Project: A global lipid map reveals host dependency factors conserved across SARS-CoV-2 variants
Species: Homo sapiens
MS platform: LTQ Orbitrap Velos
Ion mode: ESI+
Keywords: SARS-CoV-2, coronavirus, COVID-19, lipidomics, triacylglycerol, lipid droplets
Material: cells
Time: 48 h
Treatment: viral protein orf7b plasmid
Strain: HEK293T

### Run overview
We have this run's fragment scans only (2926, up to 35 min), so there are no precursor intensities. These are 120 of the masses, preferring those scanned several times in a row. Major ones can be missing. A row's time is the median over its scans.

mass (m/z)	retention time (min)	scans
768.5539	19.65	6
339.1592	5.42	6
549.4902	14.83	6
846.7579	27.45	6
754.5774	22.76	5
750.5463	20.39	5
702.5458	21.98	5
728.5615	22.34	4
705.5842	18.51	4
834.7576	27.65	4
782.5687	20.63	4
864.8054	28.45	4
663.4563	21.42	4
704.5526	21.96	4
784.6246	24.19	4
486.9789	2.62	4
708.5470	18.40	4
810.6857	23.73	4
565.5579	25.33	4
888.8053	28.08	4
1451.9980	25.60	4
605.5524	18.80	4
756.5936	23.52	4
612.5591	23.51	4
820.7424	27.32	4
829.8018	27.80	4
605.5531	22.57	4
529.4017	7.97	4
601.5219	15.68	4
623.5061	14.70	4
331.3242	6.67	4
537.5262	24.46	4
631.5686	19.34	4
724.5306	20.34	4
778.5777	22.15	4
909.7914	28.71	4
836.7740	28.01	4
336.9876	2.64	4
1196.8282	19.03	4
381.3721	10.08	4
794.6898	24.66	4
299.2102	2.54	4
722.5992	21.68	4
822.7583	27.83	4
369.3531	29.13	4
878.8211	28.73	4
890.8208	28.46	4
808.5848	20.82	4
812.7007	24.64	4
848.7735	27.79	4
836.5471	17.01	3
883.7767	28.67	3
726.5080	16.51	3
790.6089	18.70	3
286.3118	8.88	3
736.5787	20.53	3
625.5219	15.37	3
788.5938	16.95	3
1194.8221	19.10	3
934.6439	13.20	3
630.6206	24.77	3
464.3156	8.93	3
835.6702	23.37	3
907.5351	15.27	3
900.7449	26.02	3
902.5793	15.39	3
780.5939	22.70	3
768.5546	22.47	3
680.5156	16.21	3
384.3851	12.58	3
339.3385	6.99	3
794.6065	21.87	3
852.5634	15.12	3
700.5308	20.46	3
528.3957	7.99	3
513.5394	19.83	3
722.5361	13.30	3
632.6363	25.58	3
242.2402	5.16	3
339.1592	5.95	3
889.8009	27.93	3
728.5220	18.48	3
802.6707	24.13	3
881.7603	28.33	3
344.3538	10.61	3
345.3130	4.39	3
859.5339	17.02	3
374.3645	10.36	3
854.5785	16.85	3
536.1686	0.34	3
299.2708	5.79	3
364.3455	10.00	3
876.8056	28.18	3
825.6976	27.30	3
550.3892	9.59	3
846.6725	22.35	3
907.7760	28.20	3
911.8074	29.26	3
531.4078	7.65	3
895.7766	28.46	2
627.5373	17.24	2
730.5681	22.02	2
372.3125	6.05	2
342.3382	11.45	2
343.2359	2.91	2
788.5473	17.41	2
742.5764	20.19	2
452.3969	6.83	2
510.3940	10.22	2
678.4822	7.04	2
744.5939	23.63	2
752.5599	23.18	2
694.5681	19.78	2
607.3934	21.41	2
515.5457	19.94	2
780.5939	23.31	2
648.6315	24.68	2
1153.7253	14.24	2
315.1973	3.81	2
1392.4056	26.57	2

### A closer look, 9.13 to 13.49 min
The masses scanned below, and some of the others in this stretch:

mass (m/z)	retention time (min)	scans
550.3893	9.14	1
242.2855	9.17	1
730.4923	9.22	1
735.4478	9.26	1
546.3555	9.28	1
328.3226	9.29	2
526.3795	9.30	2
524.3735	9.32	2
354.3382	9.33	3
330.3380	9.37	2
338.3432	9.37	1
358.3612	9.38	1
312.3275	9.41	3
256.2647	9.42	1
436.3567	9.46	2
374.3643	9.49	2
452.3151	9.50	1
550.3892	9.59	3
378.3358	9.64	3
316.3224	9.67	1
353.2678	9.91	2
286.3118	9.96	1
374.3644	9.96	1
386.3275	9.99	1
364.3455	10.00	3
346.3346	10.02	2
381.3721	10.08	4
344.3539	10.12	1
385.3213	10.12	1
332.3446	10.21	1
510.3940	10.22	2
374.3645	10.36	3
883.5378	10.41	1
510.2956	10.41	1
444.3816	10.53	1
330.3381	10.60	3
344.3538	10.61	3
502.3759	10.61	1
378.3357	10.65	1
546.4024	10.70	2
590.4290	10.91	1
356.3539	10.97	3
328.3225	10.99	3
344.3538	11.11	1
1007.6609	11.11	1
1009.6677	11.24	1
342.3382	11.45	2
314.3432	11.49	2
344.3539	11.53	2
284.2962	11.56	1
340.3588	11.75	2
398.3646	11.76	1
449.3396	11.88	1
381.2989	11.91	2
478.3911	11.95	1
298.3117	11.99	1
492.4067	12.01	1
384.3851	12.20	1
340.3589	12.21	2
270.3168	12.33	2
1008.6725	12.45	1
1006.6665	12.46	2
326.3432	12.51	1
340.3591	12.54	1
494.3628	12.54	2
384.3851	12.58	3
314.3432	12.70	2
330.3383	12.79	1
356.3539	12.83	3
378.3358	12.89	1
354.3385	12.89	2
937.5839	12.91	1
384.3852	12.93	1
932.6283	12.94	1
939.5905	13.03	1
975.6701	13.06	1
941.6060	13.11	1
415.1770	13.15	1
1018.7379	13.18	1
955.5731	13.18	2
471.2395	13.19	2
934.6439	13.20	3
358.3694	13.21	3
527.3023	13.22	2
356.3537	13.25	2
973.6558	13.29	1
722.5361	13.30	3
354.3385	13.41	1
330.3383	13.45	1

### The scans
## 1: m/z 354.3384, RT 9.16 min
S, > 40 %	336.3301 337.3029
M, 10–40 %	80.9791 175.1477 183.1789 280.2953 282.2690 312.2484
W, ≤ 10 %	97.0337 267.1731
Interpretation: Ion formula probably C22H44NO2+. Much of the strong signal is not assigned to this ion.

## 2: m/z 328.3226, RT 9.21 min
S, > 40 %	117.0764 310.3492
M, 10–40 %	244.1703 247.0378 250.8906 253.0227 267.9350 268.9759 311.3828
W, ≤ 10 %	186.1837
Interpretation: Ion formula probably C20H42NO2+. Much of the strong signal is not assigned to this ion.

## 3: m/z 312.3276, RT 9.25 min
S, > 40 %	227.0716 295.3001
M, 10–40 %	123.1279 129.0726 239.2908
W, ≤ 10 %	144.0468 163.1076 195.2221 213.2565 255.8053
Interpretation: Ion formula probably C20H42NO+. Much of the strong signal is not assigned to this ion.

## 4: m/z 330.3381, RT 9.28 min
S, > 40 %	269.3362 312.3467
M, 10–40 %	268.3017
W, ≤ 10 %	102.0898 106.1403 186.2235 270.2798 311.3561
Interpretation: Composition C20H44NO2+; not identified further. Much of the strong signal is not assigned to this ion.

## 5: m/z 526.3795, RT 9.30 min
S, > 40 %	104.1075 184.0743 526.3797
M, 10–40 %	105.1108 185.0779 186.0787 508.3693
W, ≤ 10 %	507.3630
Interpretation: Composition C26H55NO7P+; not identified further. What was isolated is the M+2 isotope of that ion.

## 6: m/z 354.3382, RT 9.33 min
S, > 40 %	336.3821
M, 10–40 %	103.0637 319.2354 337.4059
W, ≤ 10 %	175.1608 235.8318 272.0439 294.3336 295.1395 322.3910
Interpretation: Ion formula probably C22H44NO2+. This scan alone may not settle the call. Much of the strong signal is not assigned to this ion.

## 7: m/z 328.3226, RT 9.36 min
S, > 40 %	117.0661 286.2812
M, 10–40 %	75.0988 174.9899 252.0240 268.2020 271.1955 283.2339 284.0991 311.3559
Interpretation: Ion formula probably C20H42NO2+. Much of the strong signal is not assigned to this ion.

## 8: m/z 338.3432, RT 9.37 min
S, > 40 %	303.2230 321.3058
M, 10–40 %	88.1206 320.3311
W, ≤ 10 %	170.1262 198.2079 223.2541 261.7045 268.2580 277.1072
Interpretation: Ion formula probably C22H44NO+.

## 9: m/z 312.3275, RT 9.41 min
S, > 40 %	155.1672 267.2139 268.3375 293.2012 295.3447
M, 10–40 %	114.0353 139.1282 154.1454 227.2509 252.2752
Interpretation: Ion formula probably C20H42NO+. This scan alone may not settle the call. Much of the strong signal is not assigned to this ion.

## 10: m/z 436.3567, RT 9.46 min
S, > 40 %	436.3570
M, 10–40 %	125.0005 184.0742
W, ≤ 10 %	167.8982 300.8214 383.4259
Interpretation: Likely formula C23H50NO4P ([M+H]+, ion C23H51NO4P+).
Peaks: 125.0005: C2H6O4P+; 184.0742: C5H15NO4P+; 436.3570: C23H51NO4P+ (precursor)
Chance of each structure: 2-[hydroxy(octadecoxy)phosphoryl]oxyethyl-trimethylazanium, CCCCCCCCCCCCCCCCCCOP(=O)([O-])OCC[N+](C)(C)C as [M+H]+: 0.43; CCCCCCCCCCCCCCCCC(C)OP(=O)(O)OCC[N+](C)(C)C as [M]+: 0.08; CCCCCCCCCCCOP(=O)([O-])OCC[N+](C)(C)CCCCCCCC as [M+H]+: 0.06; CCCCCCCCCCCCCCC(CCC)OP(=O)(O)OCC[N+](C)(C)C as [M]+: 0.05; not listed: 0.38

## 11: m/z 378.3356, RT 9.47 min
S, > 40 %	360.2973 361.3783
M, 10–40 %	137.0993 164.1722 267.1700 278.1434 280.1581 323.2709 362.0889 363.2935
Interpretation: Ion formula probably C22H45NNaO2+. Another ion of the same compound would help confirm this. Much of the strong signal is not assigned to this ion.

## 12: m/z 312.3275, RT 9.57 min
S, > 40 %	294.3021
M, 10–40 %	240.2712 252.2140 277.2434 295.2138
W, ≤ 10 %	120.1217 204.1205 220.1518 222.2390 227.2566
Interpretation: Ion formula probably C20H42NO+. This scan alone may not settle the call. Much of the strong signal is not assigned to this ion.

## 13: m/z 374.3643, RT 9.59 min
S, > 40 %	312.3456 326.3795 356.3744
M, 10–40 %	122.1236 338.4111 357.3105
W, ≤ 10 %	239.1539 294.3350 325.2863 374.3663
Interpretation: Ion formula probably C22H48NO3+. This scan alone may not settle the call. Much of the strong signal is not assigned to this ion.

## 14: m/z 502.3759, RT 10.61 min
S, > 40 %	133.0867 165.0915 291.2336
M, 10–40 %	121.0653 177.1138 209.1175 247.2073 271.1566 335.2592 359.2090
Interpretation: [M+NH4]+ of C27H48O7; a weak lead is CCCCCCCCCc1ccc(OCCOCCOCCOCCOCCOCCO)cc1 or something close to it. Class: Benzene and substituted derivatives.
Peaks: 121.0653: C8H9O+; 165.0915: C10H13O2+; 209.1175: C12H17O3+; 247.2073: C17H27O+; 359.2090: C18H31O7+
Chance of each structure for C27H48O7 [M+NH4]+: CCCCCCCCCc1ccc(OCCOCCOCCOCCOCCOCCO)cc1: 0.37; CCCCCCC(C)(C)c1ccc(OCCOCCOCCOCCOCCOCCO)cc1: 0.29; CCC(C)CCC(CC)c1ccc(OCCOCCOCCOCCOCCOCCO)cc1: 0.04; not listed: 0.30

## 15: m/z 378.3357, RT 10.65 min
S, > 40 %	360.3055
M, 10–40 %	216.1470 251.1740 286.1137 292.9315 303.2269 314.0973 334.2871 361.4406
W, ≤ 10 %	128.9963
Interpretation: Composition C22H45NNaO2+; not identified further. Another ion of the same compound would help confirm this. Much of the strong signal is not assigned to this ion.

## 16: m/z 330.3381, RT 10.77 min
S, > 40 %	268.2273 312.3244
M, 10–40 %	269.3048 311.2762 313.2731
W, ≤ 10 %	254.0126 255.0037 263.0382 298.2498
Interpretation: Ion formula probably C20H44NO2+. Much of the strong signal is not assigned to this ion.

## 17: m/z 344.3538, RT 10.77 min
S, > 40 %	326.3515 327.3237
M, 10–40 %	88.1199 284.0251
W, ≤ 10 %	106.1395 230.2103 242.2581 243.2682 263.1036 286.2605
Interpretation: Composition C21H46NO2+; not identified further.

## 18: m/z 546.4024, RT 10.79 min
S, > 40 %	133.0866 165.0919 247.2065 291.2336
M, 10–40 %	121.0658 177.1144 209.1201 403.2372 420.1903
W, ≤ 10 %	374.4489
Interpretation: [M+NH4]+ of C29H52O8; a weak lead is CCCCCCCCCc1ccc(OCCOCCOCCOCCOCCOCCOCCO)cc1 or something close to it.
Peaks: 121.0658: C8H9O+; 165.0919: C10H13O2+; 209.1201: C15H15N+•; 247.2065: C17H27O+; 291.2336: C19H31O2+
Chance of each structure for C29H52O8 [M+NH4]+: CCCCCCCCCc1ccc(OCCOCCOCCOCCOCCOCCOCCO)cc1: 0.21; CCCCCCC(C)(C)c1ccc(OCCOCCOCCOCCOCCOCCOCCO)cc1: 0.17; not listed: 0.62

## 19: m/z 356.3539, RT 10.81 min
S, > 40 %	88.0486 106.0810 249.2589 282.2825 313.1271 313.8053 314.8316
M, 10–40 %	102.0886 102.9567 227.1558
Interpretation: Ion formula probably C22H46NO2+. Much of the strong signal is not assigned to this ion.

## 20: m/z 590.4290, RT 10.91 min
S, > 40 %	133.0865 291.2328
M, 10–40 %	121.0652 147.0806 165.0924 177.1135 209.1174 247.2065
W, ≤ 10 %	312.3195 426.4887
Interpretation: [M+NH4]+ of C31H56O9; a weak lead is CCCCCCCCCc1ccc(OCCOCCOCCOCCOCCOCCOCCOCCO)cc1 or something close to it.
Peaks: 121.0652: C8H9O+; 147.0806: C10H11O+; 165.0924: C10H13O2+; 209.1174: C12H17O3+; 247.2065: C17H27O+; 291.2328: C19H31O2+
Chance of each structure for C31H56O9 [M+NH4]+: CCCCCCCCCc1ccc(OCCOCCOCCOCCOCCOCCOCCOCCO)cc1: 0.33; CCC(C)CCC(CC)c1ccc(OCCOCCOCCOCCOCCOCCOCCOCCO)cc1: 0.04; CCCCCCC(C)(C)c1ccc(OCCOCCOCCOCCOCCOCCOCCOCCO)cc1: 0.04; CCCCC(CCCC)c1ccc(OCCOCCOCCOCCOCCOCCOCCOCCO)cc1: 0.03; not listed: 0.56

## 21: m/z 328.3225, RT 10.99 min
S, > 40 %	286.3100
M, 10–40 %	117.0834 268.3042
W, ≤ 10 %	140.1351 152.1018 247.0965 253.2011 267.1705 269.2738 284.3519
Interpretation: Ion formula probably C20H42NO2+.

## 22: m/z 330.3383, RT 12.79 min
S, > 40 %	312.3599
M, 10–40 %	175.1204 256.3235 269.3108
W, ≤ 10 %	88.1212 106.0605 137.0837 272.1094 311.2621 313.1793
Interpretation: Ion formula probably C20H44NO2+. Much of the strong signal is not assigned to this ion.

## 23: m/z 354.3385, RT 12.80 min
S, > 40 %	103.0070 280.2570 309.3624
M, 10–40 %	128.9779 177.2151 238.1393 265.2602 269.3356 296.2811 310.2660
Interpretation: Ion formula probably C22H44NO2+. This scan alone may not settle the call. Much of the strong signal is not assigned to this ion.

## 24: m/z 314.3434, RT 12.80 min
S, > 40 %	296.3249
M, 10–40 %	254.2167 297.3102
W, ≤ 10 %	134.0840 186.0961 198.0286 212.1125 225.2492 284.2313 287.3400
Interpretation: Ion formula probably C20H44NO+. May be an in-source fragment. Much of the strong signal is not assigned to this ion.

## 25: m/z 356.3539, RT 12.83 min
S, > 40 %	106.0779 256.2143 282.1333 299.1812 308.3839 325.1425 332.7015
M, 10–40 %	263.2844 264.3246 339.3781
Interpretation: Ion formula probably C22H46NO2+.

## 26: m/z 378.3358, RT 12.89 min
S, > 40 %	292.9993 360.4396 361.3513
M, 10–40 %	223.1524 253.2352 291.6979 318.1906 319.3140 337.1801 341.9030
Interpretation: Composition C22H45NNaO2+; not identified further. Another ion of the same compound would help confirm this. Much of the strong signal is not assigned to this ion.

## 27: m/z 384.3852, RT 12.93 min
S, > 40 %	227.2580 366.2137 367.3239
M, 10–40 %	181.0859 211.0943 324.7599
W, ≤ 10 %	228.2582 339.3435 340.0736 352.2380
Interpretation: Ion formula probably C24H50NO2+. Much of the strong signal is not assigned to this ion.

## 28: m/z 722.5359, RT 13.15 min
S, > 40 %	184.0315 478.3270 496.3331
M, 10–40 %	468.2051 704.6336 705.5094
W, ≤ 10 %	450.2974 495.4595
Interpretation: Ion formula probably C38H77NO9P+. This scan alone may not settle the call.

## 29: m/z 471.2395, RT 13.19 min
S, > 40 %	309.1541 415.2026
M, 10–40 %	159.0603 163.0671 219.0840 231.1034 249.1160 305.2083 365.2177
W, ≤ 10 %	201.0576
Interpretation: Composition C27H35O7+; not identified further. This scan alone may not settle the call. Much of the strong signal is not assigned to this ion.

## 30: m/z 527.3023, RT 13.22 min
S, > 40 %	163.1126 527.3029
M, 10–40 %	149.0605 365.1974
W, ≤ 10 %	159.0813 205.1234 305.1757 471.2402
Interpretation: Likely formula C31H42O7 ([M+H]+, ion C31H43O7+).
Peaks: 149.0605: C9H9O2+; 159.0813: C11H11O+; 163.1126: C11H15O+; 205.1234: C13H17O2+; 365.1974: C20H29O6+; 471.2402: C27H35O7+; 527.3029: C31H43O7+ (precursor)
Chance of each structure: CC(C)(C)c1cc(CCC(=O)OCC2(COC(=O)CCc3ccc(O)c(C(C)(C)C)c3)COC2)ccc1O as [M+H]+ (in silico): 0.17; CC(C)(C)c1cc(CCC(=O)OCC(CO)(CO)COC(=O)CCc2ccc(O)c(C(C)(C)C)c2)ccc1O as [M+H-H2O]+: 0.10; not listed: 0.73

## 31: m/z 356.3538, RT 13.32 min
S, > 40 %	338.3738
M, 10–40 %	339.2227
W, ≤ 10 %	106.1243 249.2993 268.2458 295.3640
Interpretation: Composition C22H46NO2+; not identified further. Much of the strong signal is not assigned to this ion.

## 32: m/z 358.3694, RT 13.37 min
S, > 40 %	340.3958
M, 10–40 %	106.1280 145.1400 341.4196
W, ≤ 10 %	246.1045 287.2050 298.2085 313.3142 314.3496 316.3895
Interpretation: Composition C22H48NO2+; not identified further. This scan alone may not settle the call. Much of the strong signal is not assigned to this ion.

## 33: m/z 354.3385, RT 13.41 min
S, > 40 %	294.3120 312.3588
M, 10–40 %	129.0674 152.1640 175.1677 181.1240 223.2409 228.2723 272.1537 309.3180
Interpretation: Ion formula probably C22H44NO2+. This scan alone may not settle the call. Much of the strong signal is not assigned to this ion.

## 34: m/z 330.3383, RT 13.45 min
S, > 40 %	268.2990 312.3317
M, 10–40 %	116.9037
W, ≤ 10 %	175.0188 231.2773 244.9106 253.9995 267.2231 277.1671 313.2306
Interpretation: Ion formula probably C20H44NO2+.

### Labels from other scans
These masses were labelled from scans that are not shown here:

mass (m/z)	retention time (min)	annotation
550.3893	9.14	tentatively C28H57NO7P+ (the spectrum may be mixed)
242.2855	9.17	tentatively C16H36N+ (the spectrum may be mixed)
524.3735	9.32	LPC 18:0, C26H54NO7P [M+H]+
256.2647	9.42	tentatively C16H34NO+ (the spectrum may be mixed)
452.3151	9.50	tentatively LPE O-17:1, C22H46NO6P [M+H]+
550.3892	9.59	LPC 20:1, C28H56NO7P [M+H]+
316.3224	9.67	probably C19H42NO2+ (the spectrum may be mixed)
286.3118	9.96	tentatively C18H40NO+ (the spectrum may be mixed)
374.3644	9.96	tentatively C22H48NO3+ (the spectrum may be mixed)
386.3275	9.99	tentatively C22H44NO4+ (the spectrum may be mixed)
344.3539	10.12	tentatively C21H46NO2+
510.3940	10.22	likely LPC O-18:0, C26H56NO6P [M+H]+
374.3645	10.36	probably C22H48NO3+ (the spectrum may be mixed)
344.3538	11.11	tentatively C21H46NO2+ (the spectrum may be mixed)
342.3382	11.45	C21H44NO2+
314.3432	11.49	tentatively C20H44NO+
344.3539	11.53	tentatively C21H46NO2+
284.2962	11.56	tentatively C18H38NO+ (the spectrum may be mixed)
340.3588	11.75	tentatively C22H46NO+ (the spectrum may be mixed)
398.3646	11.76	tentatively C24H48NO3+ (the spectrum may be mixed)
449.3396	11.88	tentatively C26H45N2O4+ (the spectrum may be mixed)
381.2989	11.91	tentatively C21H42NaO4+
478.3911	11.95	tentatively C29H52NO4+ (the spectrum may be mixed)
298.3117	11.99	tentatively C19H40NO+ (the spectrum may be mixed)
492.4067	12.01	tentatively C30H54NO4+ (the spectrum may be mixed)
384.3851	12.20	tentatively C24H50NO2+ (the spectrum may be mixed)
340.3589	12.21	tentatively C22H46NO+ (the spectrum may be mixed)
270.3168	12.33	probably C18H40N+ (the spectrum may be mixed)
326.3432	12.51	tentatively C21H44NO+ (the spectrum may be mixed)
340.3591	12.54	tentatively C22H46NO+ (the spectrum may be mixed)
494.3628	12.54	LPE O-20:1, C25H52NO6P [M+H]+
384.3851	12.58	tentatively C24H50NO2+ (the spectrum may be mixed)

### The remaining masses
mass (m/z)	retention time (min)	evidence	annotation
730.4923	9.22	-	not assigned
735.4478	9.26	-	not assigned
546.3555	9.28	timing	probably [M+Na]+ of the molecule that gives 524.3735 (LPC 18:0)
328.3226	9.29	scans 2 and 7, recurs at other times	tentatively C20H42NO2+ (the spectrum may be mixed) (perhaps background, or a peak's tail)
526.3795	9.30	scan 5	perhaps an isotope peak of C26H55NO7P+
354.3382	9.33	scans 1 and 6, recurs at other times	tentatively C22H44NO2+ (the spectrum may be mixed) (perhaps background, or a peak's tail)
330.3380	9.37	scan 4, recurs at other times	probably C20H44NO2+ (the spectrum may be mixed) (perhaps background, or a peak's tail)
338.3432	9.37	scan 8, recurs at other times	tentatively C22H44NO+ (perhaps background, or a peak's tail)
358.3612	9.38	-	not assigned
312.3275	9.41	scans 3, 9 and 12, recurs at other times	tentatively C20H42NO+ (the spectrum may be mixed) (perhaps background, or a peak's tail)
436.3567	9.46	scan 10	probably C23H50NO4P [M+H]+
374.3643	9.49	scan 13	tentatively C22H48NO3+ (the spectrum may be mixed)
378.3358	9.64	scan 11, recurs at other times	tentatively C22H45NNaO2+ (the spectrum may be mixed) (perhaps background, or a peak's tail)
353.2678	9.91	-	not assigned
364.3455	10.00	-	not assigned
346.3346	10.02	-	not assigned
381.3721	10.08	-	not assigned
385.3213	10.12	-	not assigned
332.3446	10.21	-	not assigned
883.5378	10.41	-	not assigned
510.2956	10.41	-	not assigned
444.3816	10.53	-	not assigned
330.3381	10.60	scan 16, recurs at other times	tentatively C20H44NO2+ (the spectrum may be mixed) (perhaps background, or a peak's tail)
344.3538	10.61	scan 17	probably C21H46NO2+
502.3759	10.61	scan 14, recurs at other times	tentatively CCCCCCCCCc1ccc(OCCOCCOCCOCCOCCOCCO)cc1 or an isomer, C27H48O7 [M+NH4]+, usually a lab contaminant (perhaps background, or a peak's tail)
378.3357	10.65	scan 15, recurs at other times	probably C22H45NNaO2+ (the spectrum may be mixed) (perhaps background, or a peak's tail)
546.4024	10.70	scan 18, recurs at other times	tentatively CCCCCCCCCc1ccc(OCCOCCOCCOCCOCCOCCOCCO)cc1 or an isomer, C29H52O8 [M+NH4]+, usually a lab contaminant (perhaps background, or a peak's tail)
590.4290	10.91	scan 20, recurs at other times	tentatively CCCCCCCCCc1ccc(OCCOCCOCCOCCOCCOCCOCCOCCO)cc1 or an isomer, C31H56O9 [M+NH4]+, usually a lab contaminant (perhaps background, or a peak's tail)
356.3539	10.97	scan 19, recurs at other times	tentatively C22H46NO2+ (the spectrum may be mixed) (perhaps background, or a peak's tail)
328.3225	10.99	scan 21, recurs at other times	tentatively C20H42NO2+ (perhaps background, or a peak's tail)
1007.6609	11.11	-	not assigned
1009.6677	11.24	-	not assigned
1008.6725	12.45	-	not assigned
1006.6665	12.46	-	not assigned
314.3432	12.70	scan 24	tentatively C20H44NO+ (the spectrum may be mixed)
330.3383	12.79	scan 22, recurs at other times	tentatively C20H44NO2+ (the spectrum may be mixed) (perhaps background, or a peak's tail)
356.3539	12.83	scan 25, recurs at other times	tentatively C22H46NO2+ (perhaps background, or a peak's tail)
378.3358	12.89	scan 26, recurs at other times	probably C22H45NNaO2+ (the spectrum may be mixed) (perhaps background, or a peak's tail)
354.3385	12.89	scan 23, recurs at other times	tentatively C22H44NO2+ (the spectrum may be mixed) (perhaps background, or a peak's tail)
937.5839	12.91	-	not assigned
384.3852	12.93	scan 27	tentatively C24H50NO2+ (the spectrum may be mixed)
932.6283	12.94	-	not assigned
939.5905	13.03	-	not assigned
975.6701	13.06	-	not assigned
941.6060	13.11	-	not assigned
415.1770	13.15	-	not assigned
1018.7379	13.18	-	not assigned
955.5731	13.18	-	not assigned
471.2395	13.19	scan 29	probably C27H35O7+ (the spectrum may be mixed)
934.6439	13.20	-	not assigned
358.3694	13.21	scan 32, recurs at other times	probably C22H48NO2+ (the spectrum may be mixed) (perhaps background, or a peak's tail)
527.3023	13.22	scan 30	probably C31H42O7 [M+H]+
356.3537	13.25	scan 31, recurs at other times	probably C22H46NO2+ (the spectrum may be mixed) (perhaps background, or a peak's tail)
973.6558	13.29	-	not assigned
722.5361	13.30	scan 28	tentatively C38H77NO9P+
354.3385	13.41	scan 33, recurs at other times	tentatively C22H44NO2+ (the spectrum may be mixed) (perhaps background, or a peak's tail)
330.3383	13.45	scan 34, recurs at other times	tentatively C20H44NO2+ (perhaps background, or a peak's tail)

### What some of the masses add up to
- At 9.32 min, 2 masses probably come from one molecule, LPC 18:0 (C26H54NO7P): 524.3735 [M+H]+ and 546.3555 [M+Na]+.